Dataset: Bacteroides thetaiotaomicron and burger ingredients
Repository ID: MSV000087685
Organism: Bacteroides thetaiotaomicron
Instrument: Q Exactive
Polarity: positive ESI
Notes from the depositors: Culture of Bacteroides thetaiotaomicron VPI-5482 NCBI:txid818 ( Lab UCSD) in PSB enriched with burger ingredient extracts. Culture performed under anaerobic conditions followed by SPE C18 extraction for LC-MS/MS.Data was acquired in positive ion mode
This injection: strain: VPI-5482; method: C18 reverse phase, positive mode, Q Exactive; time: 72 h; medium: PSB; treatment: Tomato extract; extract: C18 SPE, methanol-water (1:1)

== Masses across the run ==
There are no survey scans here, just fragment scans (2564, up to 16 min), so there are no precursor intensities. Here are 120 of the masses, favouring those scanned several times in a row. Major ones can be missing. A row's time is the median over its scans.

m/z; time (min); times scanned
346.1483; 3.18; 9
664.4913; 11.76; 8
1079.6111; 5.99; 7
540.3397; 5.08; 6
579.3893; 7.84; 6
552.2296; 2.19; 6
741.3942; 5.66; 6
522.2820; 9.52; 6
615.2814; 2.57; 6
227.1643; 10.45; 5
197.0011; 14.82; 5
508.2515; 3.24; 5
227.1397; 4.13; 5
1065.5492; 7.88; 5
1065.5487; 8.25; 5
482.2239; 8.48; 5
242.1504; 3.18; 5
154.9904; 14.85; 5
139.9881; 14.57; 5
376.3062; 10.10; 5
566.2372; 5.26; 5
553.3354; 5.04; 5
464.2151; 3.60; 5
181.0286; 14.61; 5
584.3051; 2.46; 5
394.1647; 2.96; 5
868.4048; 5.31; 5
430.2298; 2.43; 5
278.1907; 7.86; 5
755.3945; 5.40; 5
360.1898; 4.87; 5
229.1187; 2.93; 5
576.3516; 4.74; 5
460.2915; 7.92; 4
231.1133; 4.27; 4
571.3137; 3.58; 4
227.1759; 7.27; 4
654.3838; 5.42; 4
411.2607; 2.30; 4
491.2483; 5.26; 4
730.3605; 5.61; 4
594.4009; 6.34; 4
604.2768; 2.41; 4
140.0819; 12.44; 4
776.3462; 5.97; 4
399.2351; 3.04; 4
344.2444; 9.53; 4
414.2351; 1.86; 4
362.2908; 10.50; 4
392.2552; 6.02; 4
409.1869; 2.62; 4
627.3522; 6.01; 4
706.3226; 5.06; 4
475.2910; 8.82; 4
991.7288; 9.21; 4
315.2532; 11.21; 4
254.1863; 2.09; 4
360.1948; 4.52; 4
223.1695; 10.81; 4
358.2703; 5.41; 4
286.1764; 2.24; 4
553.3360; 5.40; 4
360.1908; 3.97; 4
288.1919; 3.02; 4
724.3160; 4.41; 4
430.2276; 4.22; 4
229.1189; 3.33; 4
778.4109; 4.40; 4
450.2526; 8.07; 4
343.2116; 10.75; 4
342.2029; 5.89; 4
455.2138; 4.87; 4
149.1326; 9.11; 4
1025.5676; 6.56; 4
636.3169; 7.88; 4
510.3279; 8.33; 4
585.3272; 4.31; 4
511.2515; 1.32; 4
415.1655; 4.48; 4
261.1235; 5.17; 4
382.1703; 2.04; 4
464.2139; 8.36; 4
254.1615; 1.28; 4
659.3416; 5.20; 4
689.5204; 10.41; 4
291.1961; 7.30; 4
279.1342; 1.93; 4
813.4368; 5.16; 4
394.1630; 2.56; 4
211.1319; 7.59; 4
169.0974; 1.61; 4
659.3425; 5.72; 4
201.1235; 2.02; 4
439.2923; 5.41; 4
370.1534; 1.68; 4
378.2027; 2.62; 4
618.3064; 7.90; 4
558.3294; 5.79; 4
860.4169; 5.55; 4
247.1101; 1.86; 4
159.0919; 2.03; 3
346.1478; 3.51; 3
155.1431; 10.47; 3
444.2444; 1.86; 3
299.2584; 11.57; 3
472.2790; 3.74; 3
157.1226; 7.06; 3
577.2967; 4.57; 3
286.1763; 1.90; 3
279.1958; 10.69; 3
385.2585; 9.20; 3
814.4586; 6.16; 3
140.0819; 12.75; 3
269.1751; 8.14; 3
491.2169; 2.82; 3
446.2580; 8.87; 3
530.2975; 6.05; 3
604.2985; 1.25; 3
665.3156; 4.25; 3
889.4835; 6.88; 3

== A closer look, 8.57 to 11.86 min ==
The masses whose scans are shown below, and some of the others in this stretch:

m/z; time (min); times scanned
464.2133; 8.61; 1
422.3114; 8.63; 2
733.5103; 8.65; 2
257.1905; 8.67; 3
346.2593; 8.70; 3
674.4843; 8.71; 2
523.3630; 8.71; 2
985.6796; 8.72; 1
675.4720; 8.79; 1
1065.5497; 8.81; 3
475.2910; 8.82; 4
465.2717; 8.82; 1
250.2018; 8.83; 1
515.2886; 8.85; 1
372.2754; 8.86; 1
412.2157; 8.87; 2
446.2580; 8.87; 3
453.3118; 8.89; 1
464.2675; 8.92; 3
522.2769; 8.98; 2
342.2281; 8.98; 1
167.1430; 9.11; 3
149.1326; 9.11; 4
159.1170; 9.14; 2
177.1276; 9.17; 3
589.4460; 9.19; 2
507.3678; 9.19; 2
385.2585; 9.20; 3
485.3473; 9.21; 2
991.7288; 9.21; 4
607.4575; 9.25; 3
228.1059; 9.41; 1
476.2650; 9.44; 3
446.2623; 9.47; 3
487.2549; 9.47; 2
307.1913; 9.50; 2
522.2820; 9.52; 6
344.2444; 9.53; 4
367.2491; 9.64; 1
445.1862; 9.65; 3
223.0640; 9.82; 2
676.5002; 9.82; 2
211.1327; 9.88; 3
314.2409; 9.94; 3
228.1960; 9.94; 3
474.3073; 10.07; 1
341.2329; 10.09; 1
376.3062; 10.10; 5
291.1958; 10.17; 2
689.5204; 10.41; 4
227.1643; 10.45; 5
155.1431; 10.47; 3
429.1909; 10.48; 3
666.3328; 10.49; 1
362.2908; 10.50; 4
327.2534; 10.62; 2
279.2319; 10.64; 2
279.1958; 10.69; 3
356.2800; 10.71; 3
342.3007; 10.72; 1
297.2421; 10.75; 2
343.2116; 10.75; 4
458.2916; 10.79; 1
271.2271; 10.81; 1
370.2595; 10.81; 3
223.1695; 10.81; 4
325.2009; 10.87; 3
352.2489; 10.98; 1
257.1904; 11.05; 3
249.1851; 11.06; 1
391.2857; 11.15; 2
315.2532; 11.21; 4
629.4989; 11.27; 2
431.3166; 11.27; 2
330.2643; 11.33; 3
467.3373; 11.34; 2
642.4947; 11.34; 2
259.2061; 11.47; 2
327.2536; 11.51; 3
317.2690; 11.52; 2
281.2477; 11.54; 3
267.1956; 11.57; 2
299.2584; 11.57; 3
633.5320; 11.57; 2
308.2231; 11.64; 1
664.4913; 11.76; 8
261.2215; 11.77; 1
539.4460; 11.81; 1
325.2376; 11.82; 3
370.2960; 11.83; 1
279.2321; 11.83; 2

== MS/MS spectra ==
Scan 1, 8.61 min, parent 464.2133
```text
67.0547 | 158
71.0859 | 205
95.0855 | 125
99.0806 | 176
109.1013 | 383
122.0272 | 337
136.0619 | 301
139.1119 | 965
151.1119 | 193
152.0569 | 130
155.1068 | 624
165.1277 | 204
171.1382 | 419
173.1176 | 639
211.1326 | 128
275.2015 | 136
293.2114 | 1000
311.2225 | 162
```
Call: Candidate ion formulas, none certain: C20H34NO11+ 0.89. The first would be C20H30O11 as [M+NH4]+. If C20H34NO11+: fragments: 311.2225 C18H31O4+, 293.2114 C18H29O3+, 275.2015 C18H27O2+, 211.1326 C12H19O3+, 173.1176 C9H17O3+, 171.1382 C10H19O2+, 165.1277 C11H17O+, 155.1068 C9H15O2+, 151.1119 C10H15O+, 139.1119 C9H15O+, 109.1013 C8H13+, 99.0806 C6H11O+, 95.0855 C7H11+, 71.0859 C5H11+, 67.0547 C5H7+.

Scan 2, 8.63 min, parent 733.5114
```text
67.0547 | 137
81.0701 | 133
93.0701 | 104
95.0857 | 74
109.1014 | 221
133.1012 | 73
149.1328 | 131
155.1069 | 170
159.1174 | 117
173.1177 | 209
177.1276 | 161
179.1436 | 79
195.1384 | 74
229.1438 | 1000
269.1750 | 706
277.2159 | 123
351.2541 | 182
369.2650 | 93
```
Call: Candidate ion formulas, none certain: C39H73O12+ 0.62. The first would be C39H72O12 as [M+H]+. If C39H73O12+: fragments: 369.2650 C21H37O5+, 351.2541 C21H35O4+, 277.2159 C18H29O2+, 269.1750 C15H25O4+, 229.1438 C12H21O4+, 195.1384 C12H19O2+, 179.1436 C12H19O+, 177.1276 C12H17O+, 173.1177 C9H17O3+, 159.1174 C12H15+, 155.1069 C9H15O2+, 149.1328 C11H17+, 133.1012 C10H13+, 109.1014 C8H13+, 95.0857 C7H11+, 93.0701 C7H9+, 81.0701 C6H9+, 67.0547 C5H7+.

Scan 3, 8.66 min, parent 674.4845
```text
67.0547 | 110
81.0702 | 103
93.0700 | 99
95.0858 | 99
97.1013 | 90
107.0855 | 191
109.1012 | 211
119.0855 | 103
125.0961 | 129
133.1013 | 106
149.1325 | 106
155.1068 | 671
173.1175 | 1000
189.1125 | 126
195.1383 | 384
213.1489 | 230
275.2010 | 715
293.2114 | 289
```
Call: Best ion formula, uncertain: C36H68NO10+.
Peaks:
m/z 293.2114 C18H29O3+
m/z 275.2010 C18H27O2+
m/z 213.1489 C12H21O3+
m/z 195.1383 C12H19O2+
m/z 189.1125 C9H17O4+
m/z 173.1175 C9H17O3+
m/z 155.1068 C9H15O2+
m/z 149.1325 C11H17+
m/z 133.1013 C10H13+
m/z 125.0961 C8H13O+
m/z 119.0855 C9H11+
m/z 109.1012 C8H13+
m/z 107.0855 C8H11+
m/z 97.1013 C7H13+
m/z 95.0858 C7H11+
m/z 93.0700 C7H9+
m/z 81.0702 C6H9+
m/z 67.0547 C5H7+

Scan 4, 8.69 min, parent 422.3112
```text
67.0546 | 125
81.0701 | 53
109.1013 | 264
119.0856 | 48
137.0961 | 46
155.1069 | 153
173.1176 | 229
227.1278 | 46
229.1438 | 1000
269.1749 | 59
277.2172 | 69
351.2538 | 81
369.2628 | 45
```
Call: C21H44NO7+; most likely C21H40O7 as [M+NH4]+. No structure assigned. Class: Fatty Acyls.
Peaks:
m/z 369.2628 C21H37O5+ (loss of 2 H2O + NH3)
m/z 351.2538 C21H35O4+
m/z 277.2172 C18H29O2+
m/z 229.1438 C12H21O4+
m/z 227.1278 C12H19O4+
m/z 173.1176 C9H17O3+
m/z 155.1069 C9H15O2+
m/z 137.0961 C9H13O+
m/z 119.0856 C9H11+
m/z 109.1013 C8H13+
m/z 81.0701 C6H9+
m/z 67.0546 C5H7+

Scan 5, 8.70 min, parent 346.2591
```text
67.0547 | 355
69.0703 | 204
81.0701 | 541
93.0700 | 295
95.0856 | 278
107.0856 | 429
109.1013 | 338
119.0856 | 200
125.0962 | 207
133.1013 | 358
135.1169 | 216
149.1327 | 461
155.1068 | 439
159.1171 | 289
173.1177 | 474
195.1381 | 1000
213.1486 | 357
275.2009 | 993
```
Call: C18H36NO5+; most likely C18H32O5 as [M+NH4]+. No structure assigned. Class: Fatty Acyls.
Peaks:
m/z 275.2009 C18H27O2+
m/z 213.1486 C12H21O3+ (loss of C6H15NO2)
m/z 173.1177 C9H17O3+ (loss of C9H19NO2)
m/z 159.1171 C12H15+
m/z 155.1068 C9H15O2+ (loss of C9H21NO3)
m/z 149.1327 C11H17+
m/z 135.1169 C10H15+
m/z 133.1013 C10H13+
m/z 125.0962 C8H13O+
m/z 119.0856 C9H11+
m/z 109.1013 C8H13+
m/z 107.0856 C8H11+
m/z 95.0856 C7H11+
m/z 93.0700 C7H9+
m/z 81.0701 C6H9+
m/z 69.0703 C5H9+
m/z 67.0547 C5H7+

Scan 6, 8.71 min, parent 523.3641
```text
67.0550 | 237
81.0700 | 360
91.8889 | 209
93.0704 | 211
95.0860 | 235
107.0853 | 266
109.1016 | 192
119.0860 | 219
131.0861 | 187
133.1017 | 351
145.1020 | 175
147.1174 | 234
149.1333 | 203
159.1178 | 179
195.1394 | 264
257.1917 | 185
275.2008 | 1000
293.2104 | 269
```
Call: Best ion formula, uncertain: C30H51O7+.
Peaks:
m/z 293.2104 C18H29O3+
m/z 275.2008 C18H27O2+
m/z 159.1178 C12H15+
m/z 149.1333 C11H17+
m/z 147.1174 C11H15+
m/z 145.1020 C11H13+
m/z 133.1017 C10H13+
m/z 131.0861 C10H11+
m/z 119.0860 C9H11+
m/z 109.1016 C8H13+
m/z 107.0853 C8H11+
m/z 95.0860 C7H11+
m/z 93.0704 C7H9+
m/z 81.0700 C6H9+
m/z 67.0550 C5H7+

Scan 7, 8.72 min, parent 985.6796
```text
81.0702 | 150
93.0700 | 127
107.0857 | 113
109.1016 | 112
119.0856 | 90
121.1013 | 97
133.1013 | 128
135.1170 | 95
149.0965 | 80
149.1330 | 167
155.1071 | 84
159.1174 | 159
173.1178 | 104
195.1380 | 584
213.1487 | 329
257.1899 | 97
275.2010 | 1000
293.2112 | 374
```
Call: Low-mass fragments fit 173.1178 C9H17O3+, 159.1174 C12H15+, 155.1071 C9H15O2+, 149.1330 C11H17+, 149.0965 C10H13O+, 135.1170 C10H15+, 133.1013 C10H13+, 121.1013 C9H13+, 119.0856 C9H11+, 109.1016 C8H13+, 107.0857 C8H11+, 93.0700 C7H9+, 81.0702 C6H9+.

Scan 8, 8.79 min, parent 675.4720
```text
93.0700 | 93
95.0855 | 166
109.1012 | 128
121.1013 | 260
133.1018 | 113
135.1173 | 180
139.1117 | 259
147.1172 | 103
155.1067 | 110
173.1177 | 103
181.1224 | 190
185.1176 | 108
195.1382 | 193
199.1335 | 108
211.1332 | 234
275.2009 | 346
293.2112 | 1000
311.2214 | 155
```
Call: Best ion formula, uncertain: C36H67O11+. This ion alone may not settle the call.
Peaks:
m/z 311.2214 C18H31O4+
m/z 293.2112 C18H29O3+
m/z 275.2009 C18H27O2+
m/z 211.1332 C12H19O3+
m/z 199.1335 C11H19O3+
m/z 195.1382 C12H19O2+
m/z 185.1176 C10H17O3+
m/z 181.1224 C11H17O2+
m/z 173.1177 C9H17O3+
m/z 155.1067 C9H15O2+
m/z 147.1172 C11H15+
m/z 139.1117 C9H15O+
m/z 135.1173 C10H15+
m/z 133.1018 C10H13+
m/z 121.1013 C9H13+
m/z 109.1012 C8H13+
m/z 95.0855 C7H11+
m/z 93.0700 C7H9+

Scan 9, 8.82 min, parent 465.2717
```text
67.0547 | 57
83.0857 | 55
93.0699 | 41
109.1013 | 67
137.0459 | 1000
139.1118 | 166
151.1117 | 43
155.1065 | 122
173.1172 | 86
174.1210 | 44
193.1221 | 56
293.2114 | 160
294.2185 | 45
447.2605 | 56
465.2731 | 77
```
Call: Candidate ion formulas, none certain: C23H37N4O6+ 0.57. The first would be C23H36N4O6 as [M+H]+. If C23H37N4O6+: fragments: 447.2605 C23H35N4O5+, 294.2185 C16H28N3O2+, 293.2114 C18H29O3+, 193.1221 C12H17O2+, 173.1172 C9H17O3+, 155.1065 C9H15O2+, 151.1117 C10H15O+, 139.1118 C9H15O+, 137.0459 C5H5N4O+, 109.1013 C8H13+, 93.0699 C7H9+, 83.0857 C6H11+, 67.0547 C5H7+.

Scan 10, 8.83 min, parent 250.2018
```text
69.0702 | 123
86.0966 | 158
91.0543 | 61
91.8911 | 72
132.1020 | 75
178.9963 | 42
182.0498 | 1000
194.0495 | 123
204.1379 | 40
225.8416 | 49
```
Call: Low-mass fragments fit 132.1020 C6H14NO2+, 86.0966 C5H12N+. Commonly read as 86.0966 (leucine or isoleucine immonium), though other structures fit.

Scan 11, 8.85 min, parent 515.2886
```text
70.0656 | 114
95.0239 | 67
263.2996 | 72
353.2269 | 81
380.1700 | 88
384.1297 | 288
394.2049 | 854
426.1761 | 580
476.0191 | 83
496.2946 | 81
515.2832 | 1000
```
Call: Low-mass fragments fit 95.0239 C4H3N2O+, 70.0656 C4H8N+.

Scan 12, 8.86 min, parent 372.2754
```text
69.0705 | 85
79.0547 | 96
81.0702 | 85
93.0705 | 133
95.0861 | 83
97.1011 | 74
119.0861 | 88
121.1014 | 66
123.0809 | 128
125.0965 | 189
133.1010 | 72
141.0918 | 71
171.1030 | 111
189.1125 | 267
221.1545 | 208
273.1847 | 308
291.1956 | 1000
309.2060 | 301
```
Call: The ion is C20H38NO5+. This ion alone may not settle the call.
Peaks:
m/z 309.2060 C18H29O4+
m/z 291.1956 C18H27O3+
m/z 273.1847 C18H25O2+
m/z 189.1125 C9H17O4+ (loss of C11H21NO)
m/z 141.0918 C8H13O2+
m/z 133.1010 C10H13+
m/z 125.0965 C8H13O+
m/z 123.0809 C8H11O+
m/z 121.1014 C9H13+
m/z 119.0861 C9H11+
m/z 97.1011 C7H13+
m/z 95.0861 C7H11+
m/z 93.0705 C7H9+
m/z 81.0702 C6H9+
m/z 79.0547 C6H7+
m/z 69.0705 C5H9+

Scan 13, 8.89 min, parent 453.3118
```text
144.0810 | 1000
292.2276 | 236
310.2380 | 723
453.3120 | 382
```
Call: C28H41N2O3+; most likely C28H40N2O3 as [M+H]+. No structure assigned.
Peaks:
m/z 453.3120 C28H41N2O3+ (precursor)
m/z 310.2380 C18H32NO3+ (loss of C10H9N)
m/z 292.2276 C18H30NO2+ (loss of C10H11NO)
m/z 144.0810 C10H10N+

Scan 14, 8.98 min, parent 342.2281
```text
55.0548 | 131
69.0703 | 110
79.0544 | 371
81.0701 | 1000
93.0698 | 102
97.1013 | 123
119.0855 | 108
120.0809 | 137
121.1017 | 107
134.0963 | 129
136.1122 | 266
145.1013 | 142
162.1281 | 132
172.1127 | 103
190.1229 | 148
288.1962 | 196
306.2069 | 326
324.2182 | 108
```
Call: Best ion formula, uncertain: C18H32NO5+.
Peaks:
m/z 324.2182 C18H30NO4+ (loss of H2O)
m/z 306.2069 C18H28NO3+ (loss of 2 H2O)
m/z 288.1962 C18H26NO2+ (loss of 3 H2O)
m/z 172.1127 C12H14N+
m/z 162.1281 C11H16N+ (loss of C7H16O5)
m/z 145.1013 C11H13+
m/z 136.1122 C9H14N+
m/z 134.0963 C9H12N+
m/z 121.1017 C9H13+
m/z 120.0809 C8H10N+
m/z 119.0855 C9H11+
m/z 97.1013 C7H13+
m/z 93.0698 C7H9+
m/z 81.0701 C6H9+
m/z 79.0544 C6H7+
m/z 69.0703 C5H9+
m/z 55.0548 C4H7+

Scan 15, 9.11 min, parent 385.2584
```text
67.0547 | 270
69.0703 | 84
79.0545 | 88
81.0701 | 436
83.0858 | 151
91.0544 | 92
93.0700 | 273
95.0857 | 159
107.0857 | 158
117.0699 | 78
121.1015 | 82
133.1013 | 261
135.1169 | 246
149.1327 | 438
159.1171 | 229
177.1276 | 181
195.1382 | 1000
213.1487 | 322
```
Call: Level 3: related to MG 18:3, with +O2 (+31.9898 Da). Likely C21H36O6, observed as [M+H]+. The link is tentative.
Peaks:
m/z 195.1382 C12H19O2+ (loss of C9H18O4)
m/z 159.1171 C12H15+
m/z 149.1327 C11H17+
m/z 135.1169 C10H15+
m/z 133.1013 C10H13+
m/z 121.1015 C9H13+
m/z 117.0699 C9H9+
m/z 107.0857 C8H11+
m/z 95.0857 C7H11+
m/z 93.0700 C7H9+
m/z 91.0544 C7H7+
m/z 83.0858 C6H11+
m/z 81.0701 C6H9+
m/z 79.0545 C6H7+
m/z 69.0703 C5H9+
m/z 67.0547 C5H7+

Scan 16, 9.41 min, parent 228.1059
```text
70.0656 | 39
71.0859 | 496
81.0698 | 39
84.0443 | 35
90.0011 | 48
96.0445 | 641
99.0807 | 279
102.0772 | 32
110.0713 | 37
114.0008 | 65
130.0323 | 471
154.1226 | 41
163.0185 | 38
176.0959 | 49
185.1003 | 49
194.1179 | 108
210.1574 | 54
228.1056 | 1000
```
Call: The ion is C11H18NO2S+.
Peaks:
m/z 228.1056 C11H18NO2S+ (precursor)
m/z 194.1179 C11H16NO2+ (loss of H2S)
m/z 185.1003 C10H17OS+ (loss of HNCO)
m/z 154.1226 C9H16NO+ (loss of C2H2OS)
m/z 130.0323 C5H8NOS+ (loss of C6H10O)
m/z 114.0008 C4H4NOS+ (loss of C7H14O)
m/z 99.0807 C6H11O+ (loss of C5H7NOS)
m/z 96.0445 C5H6NO+ (loss of C6H12OS)
m/z 90.0011 C2H4NOS+ (loss of C9H14O)
m/z 84.0443 C4H6NO+ (loss of C7H12OS)
m/z 81.0698 C6H9+ (loss of C5H9NO2S)
m/z 71.0859 C5H11+ (loss of C6H7NO2S)
m/z 70.0656 C4H8N+ (loss of C7H10O2S)

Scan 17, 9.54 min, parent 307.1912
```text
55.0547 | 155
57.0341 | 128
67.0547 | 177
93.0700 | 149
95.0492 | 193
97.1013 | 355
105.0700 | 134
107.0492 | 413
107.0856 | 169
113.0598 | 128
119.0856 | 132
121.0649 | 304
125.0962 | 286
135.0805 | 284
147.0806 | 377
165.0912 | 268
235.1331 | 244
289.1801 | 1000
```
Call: The ion is C18H27O4+.
Peaks:
m/z 289.1801 C18H25O3+ (loss of H2O)
m/z 235.1331 C14H19O3+ (loss of C4H8O)
m/z 165.0912 C10H13O2+ (loss of C8H14O2)
m/z 147.0806 C10H11O+ (loss of C8H16O3)
m/z 135.0805 C9H11O+ (loss of C9H16O3)
m/z 125.0962 C8H13O+ (loss of C10H14O3)
m/z 121.0649 C8H9O+ (loss of C10H18O3)
m/z 119.0856 C9H11+ (loss of C9H16O4)
m/z 113.0598 C6H9O2+ (loss of C12H18O2)
m/z 107.0856 C8H11+
m/z 107.0492 C7H7O+
m/z 105.0700 C8H9+
m/z 97.1013 C7H13+
m/z 95.0492 C6H7O+
m/z 93.0700 C7H9+
m/z 67.0547 C5H7+
m/z 57.0341 C3H5O+
m/z 55.0547 C4H7+

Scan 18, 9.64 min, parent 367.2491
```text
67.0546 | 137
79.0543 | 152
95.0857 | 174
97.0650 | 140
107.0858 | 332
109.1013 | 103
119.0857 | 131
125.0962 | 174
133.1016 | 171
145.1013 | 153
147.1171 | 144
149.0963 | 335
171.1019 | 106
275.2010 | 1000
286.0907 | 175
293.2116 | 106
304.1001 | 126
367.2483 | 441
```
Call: The ion is C21H35O5+.
Peaks:
m/z 367.2483 C21H35O5+ (precursor)
m/z 293.2116 C18H29O3+ (loss of C3H6O2)
m/z 275.2010 C18H27O2+ (loss of C3H8O3)
m/z 171.1019 C9H15O3+ (loss of C12H20O2)
m/z 149.0963 C10H13O+
m/z 147.1171 C11H15+
m/z 145.1013 C11H13+
m/z 133.1016 C10H13+
m/z 125.0962 C8H13O+
m/z 119.0857 C9H11+
m/z 109.1013 C8H13+
m/z 107.0858 C8H11+
m/z 97.0650 C6H9O+
m/z 95.0857 C7H11+
m/z 79.0543 C6H7+
m/z 67.0546 C5H7+

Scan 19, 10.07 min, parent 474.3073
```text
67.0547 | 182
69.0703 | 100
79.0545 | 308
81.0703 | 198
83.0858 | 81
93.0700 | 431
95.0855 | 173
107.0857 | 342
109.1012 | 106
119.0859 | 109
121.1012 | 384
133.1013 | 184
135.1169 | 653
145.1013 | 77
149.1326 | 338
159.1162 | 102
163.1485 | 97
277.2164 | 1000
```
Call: C24H44NO8+; most likely C24H40O8 as [M+NH4]+. No structure assigned.
Peaks:
m/z 277.2164 C18H29O2+ (loss of C6H15NO6)
m/z 163.1485 C12H19+
m/z 159.1162 C12H15+
m/z 149.1326 C11H17+
m/z 145.1013 C11H13+
m/z 135.1169 C10H15+
m/z 133.1013 C10H13+
m/z 121.1012 C9H13+
m/z 119.0859 C9H11+
m/z 109.1012 C8H13+
m/z 107.0857 C8H11+
m/z 95.0855 C7H11+
m/z 93.0700 C7H9+
m/z 83.0858 C6H11+
m/z 81.0703 C6H9+
m/z 79.0545 C6H7+
m/z 69.0703 C5H9+
m/z 67.0547 C5H7+

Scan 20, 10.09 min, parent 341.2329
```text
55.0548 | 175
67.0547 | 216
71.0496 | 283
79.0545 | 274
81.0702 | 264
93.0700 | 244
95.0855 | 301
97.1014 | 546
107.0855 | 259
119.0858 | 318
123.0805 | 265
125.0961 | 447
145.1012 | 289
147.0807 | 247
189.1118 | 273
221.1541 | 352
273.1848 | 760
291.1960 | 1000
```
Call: Best ion formula, uncertain: C19H33O5+.
Peaks:
m/z 291.1960 C18H27O3+
m/z 273.1848 C18H25O2+
m/z 221.1541 C14H21O2+ (loss of C5H12O3)
m/z 189.1118 C9H17O4+ (loss of C10H16O)
m/z 147.0807 C10H11O+
m/z 145.1012 C11H13+
m/z 125.0961 C8H13O+
m/z 123.0805 C8H11O+
m/z 119.0858 C9H11+
m/z 107.0855 C8H11+
m/z 97.1014 C7H13+
m/z 95.0855 C7H11+
m/z 93.0700 C7H9+
m/z 81.0702 C6H9+
m/z 79.0545 C6H7+
m/z 71.0496 C4H7O+
m/z 67.0547 C5H7+
m/z 55.0548 C4H7+

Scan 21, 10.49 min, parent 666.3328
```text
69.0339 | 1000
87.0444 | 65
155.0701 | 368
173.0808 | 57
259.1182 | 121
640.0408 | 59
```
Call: C30H52NO15+; most likely C30H48O15 as [M+NH4]+. No structure assigned. Class: Carboxylic acids and derivatives.
Structure candidates for C30H48O15 [M+NH4]+, most likely first:
CCOC(=O)CC(C)OC(=O)CC(C)OC(=O)CC(C)OC(=O)CC(C)OC(=O)CC(C)OC(=O)CC(C)OC(=O)CC(C)O (in silico): 0.17
other: 0.83
Peaks:
m/z 259.1182 C12H19O6+
m/z 173.0808 C8H13O4+
m/z 155.0701 C8H11O3+
m/z 87.0444 C4H7O2+
m/z 69.0339 C4H5O+

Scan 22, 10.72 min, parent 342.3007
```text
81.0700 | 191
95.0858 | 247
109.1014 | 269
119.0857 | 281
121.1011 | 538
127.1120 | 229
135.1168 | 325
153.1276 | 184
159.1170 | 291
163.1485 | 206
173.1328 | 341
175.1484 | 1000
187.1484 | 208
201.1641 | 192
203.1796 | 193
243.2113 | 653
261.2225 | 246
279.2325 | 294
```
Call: Best ion formula, uncertain: C20H40NO3+.
Peaks:
m/z 279.2325 C18H31O2+
m/z 261.2225 C18H29O+
m/z 243.2113 C18H27+
m/z 187.1484 C14H19+
m/z 175.1484 C13H19+
m/z 173.1328 C13H17+
m/z 163.1485 C12H19+
m/z 159.1170 C12H15+
m/z 153.1276 C10H17O+ (loss of C10H23NO2)
m/z 135.1168 C10H15+
m/z 127.1120 C8H15O+
m/z 121.1011 C9H13+
m/z 119.0857 C9H11+
m/z 109.1014 C8H13+
m/z 95.0858 C7H11+
m/z 81.0700 C6H9+

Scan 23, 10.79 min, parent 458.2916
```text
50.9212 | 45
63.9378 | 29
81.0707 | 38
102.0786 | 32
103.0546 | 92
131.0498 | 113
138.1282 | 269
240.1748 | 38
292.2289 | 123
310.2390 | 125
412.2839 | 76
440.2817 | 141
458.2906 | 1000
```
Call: The ion is C27H40NO5+.
Peaks:
m/z 458.2906 C27H40NO5+ (precursor)
m/z 440.2817 C27H38NO4+ (loss of H2O)
m/z 412.2839 C26H38NO3+ (loss of CH2O2)
m/z 310.2390 C18H32NO3+ (loss of C9H8O2)
m/z 240.1748 C17H22N+
m/z 138.1282 C9H16N+
m/z 131.0498 C9H7O+
m/z 103.0546 C8H7+
m/z 81.0707 C6H9+

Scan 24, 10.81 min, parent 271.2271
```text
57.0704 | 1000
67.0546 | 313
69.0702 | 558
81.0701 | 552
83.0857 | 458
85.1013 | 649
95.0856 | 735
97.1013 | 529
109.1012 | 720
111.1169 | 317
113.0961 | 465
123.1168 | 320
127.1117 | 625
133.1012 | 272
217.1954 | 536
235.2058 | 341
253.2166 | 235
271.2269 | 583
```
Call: Level 3: related to the [M+H]+ ion of 12-Hydroxy lauric acid, O=C(O)CCCCCCCCCCCO, with +C4H6 (+54.0470 Da). That gives C16H30O3 ([M+H]+). The scaffold is a hypothesis.
Peaks:
m/z 271.2269 C16H31O3+ (precursor)
m/z 253.2166 C16H29O2+ (loss of H2O)
m/z 235.2058 C16H27O+ (loss of 2 H2O)
m/z 217.1954 C16H25+ (loss of 3 H2O)
m/z 133.1012 C10H13+
m/z 127.1117 C8H15O+ (loss of C8H16O2)
m/z 123.1168 C9H15+ (loss of C7H16O3)
m/z 113.0961 C7H13O+ (loss of C9H18O2)
m/z 111.1169 C8H15+ (loss of C8H16O3)
m/z 109.1012 C8H13+ (loss of C8H18O3)
m/z 97.1013 C7H13+ (loss of C9H18O3)
m/z 95.0856 C7H11+ (loss of C9H20O3)
m/z 85.1013 C6H13+ (loss of C10H18O3)
m/z 83.0857 C6H11+ (loss of C10H20O3)
m/z 81.0701 C6H9+ (loss of C10H22O3)
m/z 69.0702 C5H9+
m/z 67.0546 C5H7+
m/z 57.0704 C4H9+

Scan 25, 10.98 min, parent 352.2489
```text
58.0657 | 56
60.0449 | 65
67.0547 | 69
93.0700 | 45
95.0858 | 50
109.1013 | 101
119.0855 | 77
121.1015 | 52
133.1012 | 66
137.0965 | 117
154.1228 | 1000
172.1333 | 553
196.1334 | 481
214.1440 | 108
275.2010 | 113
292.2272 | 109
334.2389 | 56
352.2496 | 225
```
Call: Best ion formula, uncertain: C20H34NO4+. This ion alone may not settle the call.
Peaks:
m/z 352.2496 C20H34NO4+ (precursor)
m/z 334.2389 C20H32NO3+ (loss of H2O)
m/z 292.2272 C18H30NO2+ (loss of C2H4O2)
m/z 275.2010 C18H27O2+ (loss of C2H7NO2)
m/z 214.1440 C11H20NO3+ (loss of C9H14O)
m/z 196.1334 C11H18NO2+ (loss of C9H16O2)
m/z 172.1333 C9H18NO2+ (loss of C11H16O2)
m/z 154.1228 C9H16NO+ (loss of C11H18O3)
m/z 137.0965 C9H13O+
m/z 133.1012 C10H13+
m/z 121.1015 C9H13+
m/z 119.0855 C9H11+
m/z 109.1013 C8H13+
m/z 95.0858 C7H11+
m/z 93.0700 C7H9+
m/z 67.0547 C5H7+
m/z 60.0449 C2H6NO+
m/z 58.0657 C3H8N+

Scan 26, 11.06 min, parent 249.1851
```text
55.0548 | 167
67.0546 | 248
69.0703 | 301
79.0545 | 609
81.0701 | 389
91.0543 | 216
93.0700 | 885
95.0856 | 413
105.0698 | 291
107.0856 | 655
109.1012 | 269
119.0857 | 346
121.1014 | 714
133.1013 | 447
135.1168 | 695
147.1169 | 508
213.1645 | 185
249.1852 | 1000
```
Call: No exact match. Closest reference: FA 18:3;O ([M+H-H2O]+ 277.2162), shifted by -28.0313 (-C2H4). Ion formula C16H25O2+. Treat the relationship as a lead only.
Peaks:
m/z 249.1852 C16H25O2+ (precursor)
m/z 213.1645 C16H21+ (loss of 2 H2O)
m/z 147.1169 C11H15+ (loss of C5H10O2)
m/z 135.1168 C10H15+ (loss of C6H10O2)
m/z 133.1013 C10H13+ (loss of C6H12O2)
m/z 121.1014 C9H13+ (loss of C7H12O2)
m/z 119.0857 C9H11+ (loss of C7H14O2)
m/z 109.1012 C8H13+ (loss of C8H12O2)
m/z 107.0856 C8H11+ (loss of C8H14O2)
m/z 105.0698 C8H9+ (loss of C8H16O2)
m/z 95.0856 C7H11+ (loss of C9H14O2)
m/z 93.0700 C7H9+ (loss of C9H16O2)
m/z 91.0543 C7H7+ (loss of C9H18O2)
m/z 81.0701 C6H9+ (loss of C10H16O2)
m/z 79.0545 C6H7+ (loss of C10H18O2)
m/z 69.0703 C5H9+ (loss of C11H16O2)
m/z 67.0546 C5H7+ (loss of C11H18O2)
m/z 55.0548 C4H7+ (loss of C12H18O2)

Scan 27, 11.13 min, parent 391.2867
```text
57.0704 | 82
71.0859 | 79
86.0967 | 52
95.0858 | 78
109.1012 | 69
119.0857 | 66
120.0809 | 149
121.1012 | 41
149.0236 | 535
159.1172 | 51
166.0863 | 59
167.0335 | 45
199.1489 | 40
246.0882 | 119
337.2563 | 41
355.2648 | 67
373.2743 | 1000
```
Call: Level 3: C24H38O4 | [M+H]+ | CC(CCC(=O)O)C1CCC2C3CC(=O)C4CC(O)CCC4(C)C3CCC12C or isomer. (Lipids and lipid-like molecules > Steroids and steroid derivatives).
Peaks:
m/z 373.2743 C24H37O3+ (loss of H2O)
m/z 355.2648 C24H35O2+ (loss of 2 H2O)
m/z 199.1489 C15H19+ (loss of C9H20O4)
m/z 159.1172 C12H15+
m/z 121.1012 C9H13+
m/z 119.0857 C9H11+
m/z 109.1012 C8H13+
m/z 95.0858 C7H11+

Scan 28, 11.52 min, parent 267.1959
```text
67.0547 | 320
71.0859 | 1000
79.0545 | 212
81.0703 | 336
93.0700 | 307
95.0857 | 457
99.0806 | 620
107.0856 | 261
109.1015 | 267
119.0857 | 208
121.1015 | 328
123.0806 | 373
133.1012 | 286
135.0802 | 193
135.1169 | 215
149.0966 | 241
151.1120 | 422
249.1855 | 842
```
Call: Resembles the [M+H]+ spectrum of FA 18:2;O (m/z 297.2424); the precursor differs by -C2H6. Likely C16H26O3, observed as [M+H]+. Treat the relationship as a lead only.
Peaks:
m/z 249.1855 C16H25O2+ (loss of H2O)
m/z 151.1120 C10H15O+ (loss of C6H12O2)
m/z 135.1169 C10H15+ (loss of C6H12O3)
m/z 135.0802 C9H11O+ (loss of C7H16O2)
m/z 133.1012 C10H13+ (loss of C6H14O3)
m/z 123.0806 C8H11O+ (loss of C8H16O2)
m/z 121.1015 C9H13+ (loss of C7H14O3)
m/z 119.0857 C9H11+ (loss of C7H16O3)
m/z 109.1015 C8H13+ (loss of C8H14O3)
m/z 107.0856 C8H11+ (loss of C8H16O3)
m/z 99.0806 C6H11O+ (loss of C10H16O2)
m/z 95.0857 C7H11+ (loss of C9H16O3)
m/z 93.0700 C7H9+ (loss of C9H18O3)
m/z 81.0703 C6H9+ (loss of C10H18O3)
m/z 79.0545 C6H7+ (loss of C10H20O3)
m/z 71.0859 C5H11+ (loss of C11H16O3)
m/z 67.0547 C5H7+

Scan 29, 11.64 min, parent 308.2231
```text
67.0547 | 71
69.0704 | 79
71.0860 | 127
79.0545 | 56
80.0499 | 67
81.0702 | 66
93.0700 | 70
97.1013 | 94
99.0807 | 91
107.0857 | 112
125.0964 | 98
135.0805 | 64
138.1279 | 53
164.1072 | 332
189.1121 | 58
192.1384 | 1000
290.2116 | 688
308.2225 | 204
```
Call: C18H30NO3+; most likely C18H29NO3 as [M+H]+. No structure assigned.
Peaks:
m/z 308.2225 C18H30NO3+ (precursor)
m/z 290.2116 C18H28NO2+ (loss of H2O)
m/z 192.1384 C12H18NO+ (loss of C6H12O2)
m/z 164.1072 C10H14NO+ (loss of C8H16O2)
m/z 138.1279 C9H16N+ (loss of C9H14O3)
m/z 135.0805 C9H11O+ (loss of C9H19NO2)
m/z 125.0964 C8H13O+ (loss of C10H17NO2)
m/z 107.0857 C8H11+
m/z 99.0807 C6H11O+
m/z 97.1013 C7H13+
m/z 93.0700 C7H9+
m/z 81.0702 C6H9+
m/z 80.0499 C5H6N+
m/z 79.0545 C6H7+
m/z 71.0860 C5H11+
m/z 69.0704 C5H9+
m/z 67.0547 C5H7+

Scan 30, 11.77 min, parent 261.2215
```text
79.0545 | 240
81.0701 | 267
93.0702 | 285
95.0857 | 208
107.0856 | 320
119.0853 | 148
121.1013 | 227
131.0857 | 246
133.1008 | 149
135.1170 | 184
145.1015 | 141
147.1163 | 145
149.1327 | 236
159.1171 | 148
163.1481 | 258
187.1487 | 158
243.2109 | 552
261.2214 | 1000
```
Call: Lipid FA 18:3 (C18H30O2, [M+H-H2O]+), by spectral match. Double-bond position and branching are not determined.
Peaks:
m/z 261.2214 C18H29O+ (precursor)
m/z 243.2109 C18H27+ (loss of H2O)
m/z 187.1487 C14H19+ (loss of C4H10O)
m/z 163.1481 C12H19+ (loss of C6H10O)
m/z 159.1171 C12H15+ (loss of C6H14O)
m/z 149.1327 C11H17+ (loss of C7H12O)
m/z 147.1163 C11H15+ (loss of C7H14O)
m/z 145.1015 C11H13+ (loss of C7H16O)
m/z 135.1170 C10H15+ (loss of C8H14O)
m/z 133.1008 C10H13+ (loss of C8H16O)
m/z 131.0857 C10H11+ (loss of C8H18O)
m/z 121.1013 C9H13+ (loss of C9H16O)
m/z 119.0853 C9H11+ (loss of C9H18O)
m/z 107.0856 C8H11+ (loss of C10H18O)
m/z 95.0857 C7H11+ (loss of C11H18O)
m/z 93.0702 C7H9+ (loss of C11H20O)
m/z 81.0701 C6H9+ (loss of C12H20O)
m/z 79.0545 C6H7+ (loss of C12H22O)

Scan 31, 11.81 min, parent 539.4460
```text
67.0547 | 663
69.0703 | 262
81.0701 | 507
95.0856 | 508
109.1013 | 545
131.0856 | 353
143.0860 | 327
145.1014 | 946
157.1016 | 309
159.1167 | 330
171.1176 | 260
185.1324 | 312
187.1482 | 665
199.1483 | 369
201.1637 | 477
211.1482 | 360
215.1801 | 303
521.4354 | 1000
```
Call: Best ion formula, uncertain: C36H59O3+.
Peaks:
m/z 521.4354 C36H57O2+ (loss of H2O)
m/z 215.1801 C16H23+
m/z 211.1482 C16H19+
m/z 201.1637 C15H21+
m/z 199.1483 C15H19+
m/z 187.1482 C14H19+
m/z 185.1324 C14H17+
m/z 171.1176 C13H15+
m/z 159.1167 C12H15+
m/z 157.1016 C12H13+
m/z 145.1014 C11H13+
m/z 143.0860 C11H11+
m/z 131.0856 C10H11+
m/z 109.1013 C8H13+
m/z 95.0856 C7H11+
m/z 81.0701 C6H9+
m/z 69.0703 C5H9+
m/z 67.0547 C5H7+

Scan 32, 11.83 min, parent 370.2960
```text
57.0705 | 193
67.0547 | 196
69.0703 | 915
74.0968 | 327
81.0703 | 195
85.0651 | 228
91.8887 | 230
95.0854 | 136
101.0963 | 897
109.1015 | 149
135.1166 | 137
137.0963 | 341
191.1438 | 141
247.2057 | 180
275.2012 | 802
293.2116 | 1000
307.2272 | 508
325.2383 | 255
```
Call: Best ion formula, uncertain: C21H40NO4+.
Peaks:
m/z 325.2383 C19H33O4+ (loss of C2H7N)
m/z 307.2272 C19H31O3+
m/z 293.2116 C18H29O3+
m/z 275.2012 C18H27O2+
m/z 191.1438 C13H19O+
m/z 137.0963 C9H13O+
m/z 135.1166 C10H15+
m/z 109.1015 C8H13+
m/z 101.0963 C6H13O+
m/z 95.0854 C7H11+
m/z 85.0651 C5H9O+
m/z 81.0703 C6H9+
m/z 74.0968 C4H12N+
m/z 69.0703 C5H9+
m/z 67.0547 C5H7+
m/z 57.0705 C4H9+

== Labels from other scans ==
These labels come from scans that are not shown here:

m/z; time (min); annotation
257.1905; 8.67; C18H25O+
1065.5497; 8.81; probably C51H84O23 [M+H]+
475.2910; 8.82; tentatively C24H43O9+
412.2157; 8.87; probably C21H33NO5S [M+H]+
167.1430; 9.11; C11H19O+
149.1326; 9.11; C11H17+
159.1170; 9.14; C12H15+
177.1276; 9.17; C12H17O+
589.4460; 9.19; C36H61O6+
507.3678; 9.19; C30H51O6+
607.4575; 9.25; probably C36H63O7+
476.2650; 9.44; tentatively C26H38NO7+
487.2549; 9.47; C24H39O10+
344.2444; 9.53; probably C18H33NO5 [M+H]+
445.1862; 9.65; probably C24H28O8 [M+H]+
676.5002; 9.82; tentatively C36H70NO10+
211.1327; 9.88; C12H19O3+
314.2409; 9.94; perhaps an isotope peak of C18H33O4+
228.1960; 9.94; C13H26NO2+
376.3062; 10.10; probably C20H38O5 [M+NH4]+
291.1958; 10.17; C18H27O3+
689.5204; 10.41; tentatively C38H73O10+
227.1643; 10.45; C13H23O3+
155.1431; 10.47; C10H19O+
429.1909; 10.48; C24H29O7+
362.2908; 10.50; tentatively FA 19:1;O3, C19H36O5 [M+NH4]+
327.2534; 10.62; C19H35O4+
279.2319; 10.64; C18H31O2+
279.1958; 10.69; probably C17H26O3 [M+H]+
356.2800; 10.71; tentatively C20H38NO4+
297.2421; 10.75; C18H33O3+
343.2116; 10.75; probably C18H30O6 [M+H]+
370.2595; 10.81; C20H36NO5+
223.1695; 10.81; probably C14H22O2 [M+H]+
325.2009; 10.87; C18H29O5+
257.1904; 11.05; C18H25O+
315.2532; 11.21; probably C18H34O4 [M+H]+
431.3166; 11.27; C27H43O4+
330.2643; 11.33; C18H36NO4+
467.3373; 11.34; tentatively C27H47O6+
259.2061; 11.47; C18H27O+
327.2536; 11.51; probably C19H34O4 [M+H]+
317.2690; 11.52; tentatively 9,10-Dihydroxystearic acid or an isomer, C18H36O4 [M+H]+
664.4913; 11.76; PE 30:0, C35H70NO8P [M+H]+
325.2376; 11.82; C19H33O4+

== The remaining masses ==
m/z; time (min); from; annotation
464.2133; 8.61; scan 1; unlabelled
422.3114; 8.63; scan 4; probably C21H40O7 [M+NH4]+
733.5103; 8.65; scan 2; unlabelled
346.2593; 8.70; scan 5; probably C18H32O5 [M+NH4]+
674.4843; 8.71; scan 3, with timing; probably [2M+NH4]+ of the molecule that gives 346.2593 (C18H32O5)
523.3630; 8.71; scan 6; tentatively C30H51O7+
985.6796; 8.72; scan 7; unlabelled
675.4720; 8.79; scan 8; tentatively C36H67O11+
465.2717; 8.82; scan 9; unlabelled
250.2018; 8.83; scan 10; unlabelled
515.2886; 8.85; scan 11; unlabelled
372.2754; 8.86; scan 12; probably C20H38NO5+
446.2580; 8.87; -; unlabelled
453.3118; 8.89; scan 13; probably C28H40N2O3 [M+H]+
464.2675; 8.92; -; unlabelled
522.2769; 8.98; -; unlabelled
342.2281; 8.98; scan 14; tentatively C18H32NO5+
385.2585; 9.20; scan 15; probably C21H36O6 [M+H]+
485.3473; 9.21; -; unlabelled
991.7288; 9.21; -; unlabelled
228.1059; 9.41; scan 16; C11H18NO2S+
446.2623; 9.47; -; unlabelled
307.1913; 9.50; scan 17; C18H27O4+
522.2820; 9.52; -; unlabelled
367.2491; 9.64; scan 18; C21H35O5+
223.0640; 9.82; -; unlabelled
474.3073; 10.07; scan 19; probably C24H40O8 [M+NH4]+
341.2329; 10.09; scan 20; tentatively C19H33O5+
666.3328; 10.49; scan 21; probably C30H48O15 [M+NH4]+
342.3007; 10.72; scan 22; tentatively C20H40NO3+
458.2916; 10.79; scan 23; C27H40NO5+
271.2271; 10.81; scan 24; probably C16H30O3 [M+H]+
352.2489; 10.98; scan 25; tentatively C20H34NO4+
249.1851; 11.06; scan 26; C16H25O2+
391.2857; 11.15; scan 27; tentatively CC(CCC(=O)O)C1CCC2C3CC(=O)C4CC(O)CCC4(C)C3CCC12C or an isomer, C24H38O4 [M+H]+
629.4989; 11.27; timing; probably [2M+H]+ of the molecule that gives 315.2532 (C18H34O4)
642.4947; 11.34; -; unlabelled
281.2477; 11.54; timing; probably [M+H-2H2O]+ of the molecule that gives 317.2690 (tentatively 9,10-Dihydroxystearic acid or an isomer)
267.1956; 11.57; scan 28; probably C16H26O3 [M+H]+
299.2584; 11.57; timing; probably [M+H-H2O]+ of the molecule that gives 317.2690 (tentatively 9,10-Dihydroxystearic acid or an isomer)
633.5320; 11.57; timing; probably [2M+H]+ of the molecule that gives 317.2690 (tentatively 9,10-Dihydroxystearic acid or an isomer)
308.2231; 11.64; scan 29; probably C18H29NO3 [M+H]+
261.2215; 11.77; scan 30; putatively FA 18:3, C18H30O2 [M+H-H2O]+
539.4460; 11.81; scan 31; tentatively C36H59O3+
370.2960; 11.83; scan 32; tentatively C21H40NO4+
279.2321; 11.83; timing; probably [M+H]+ of the molecule that gives 261.2215 (putatively FA 18:3)

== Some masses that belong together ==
- At 8.70 min, 2 masses probably come from one molecule, C18H32O5: 346.2593 [M+NH4]+ and 674.4843 [2M+NH4]+.
- At 11.21 min, 2 masses probably come from one molecule, C18H34O4: 315.2532 [M+H]+ and 629.4989 [2M+H]+.
- At 11.52 min, 4 masses probably come from one molecule, tentatively 9,10-Dihydroxystearic acid or an isomer (C18H36O4): 317.2690 [M+H]+, 299.2584 [M+H-H2O]+, 281.2477 [M+H-2H2O]+ and 633.5320 [2M+H]+.
- At 11.77 min, 2 masses probably come from one molecule, putatively FA 18:3 (C18H30O2): 261.2215 [M+H-H2O]+ and 279.2321 [M+H]+.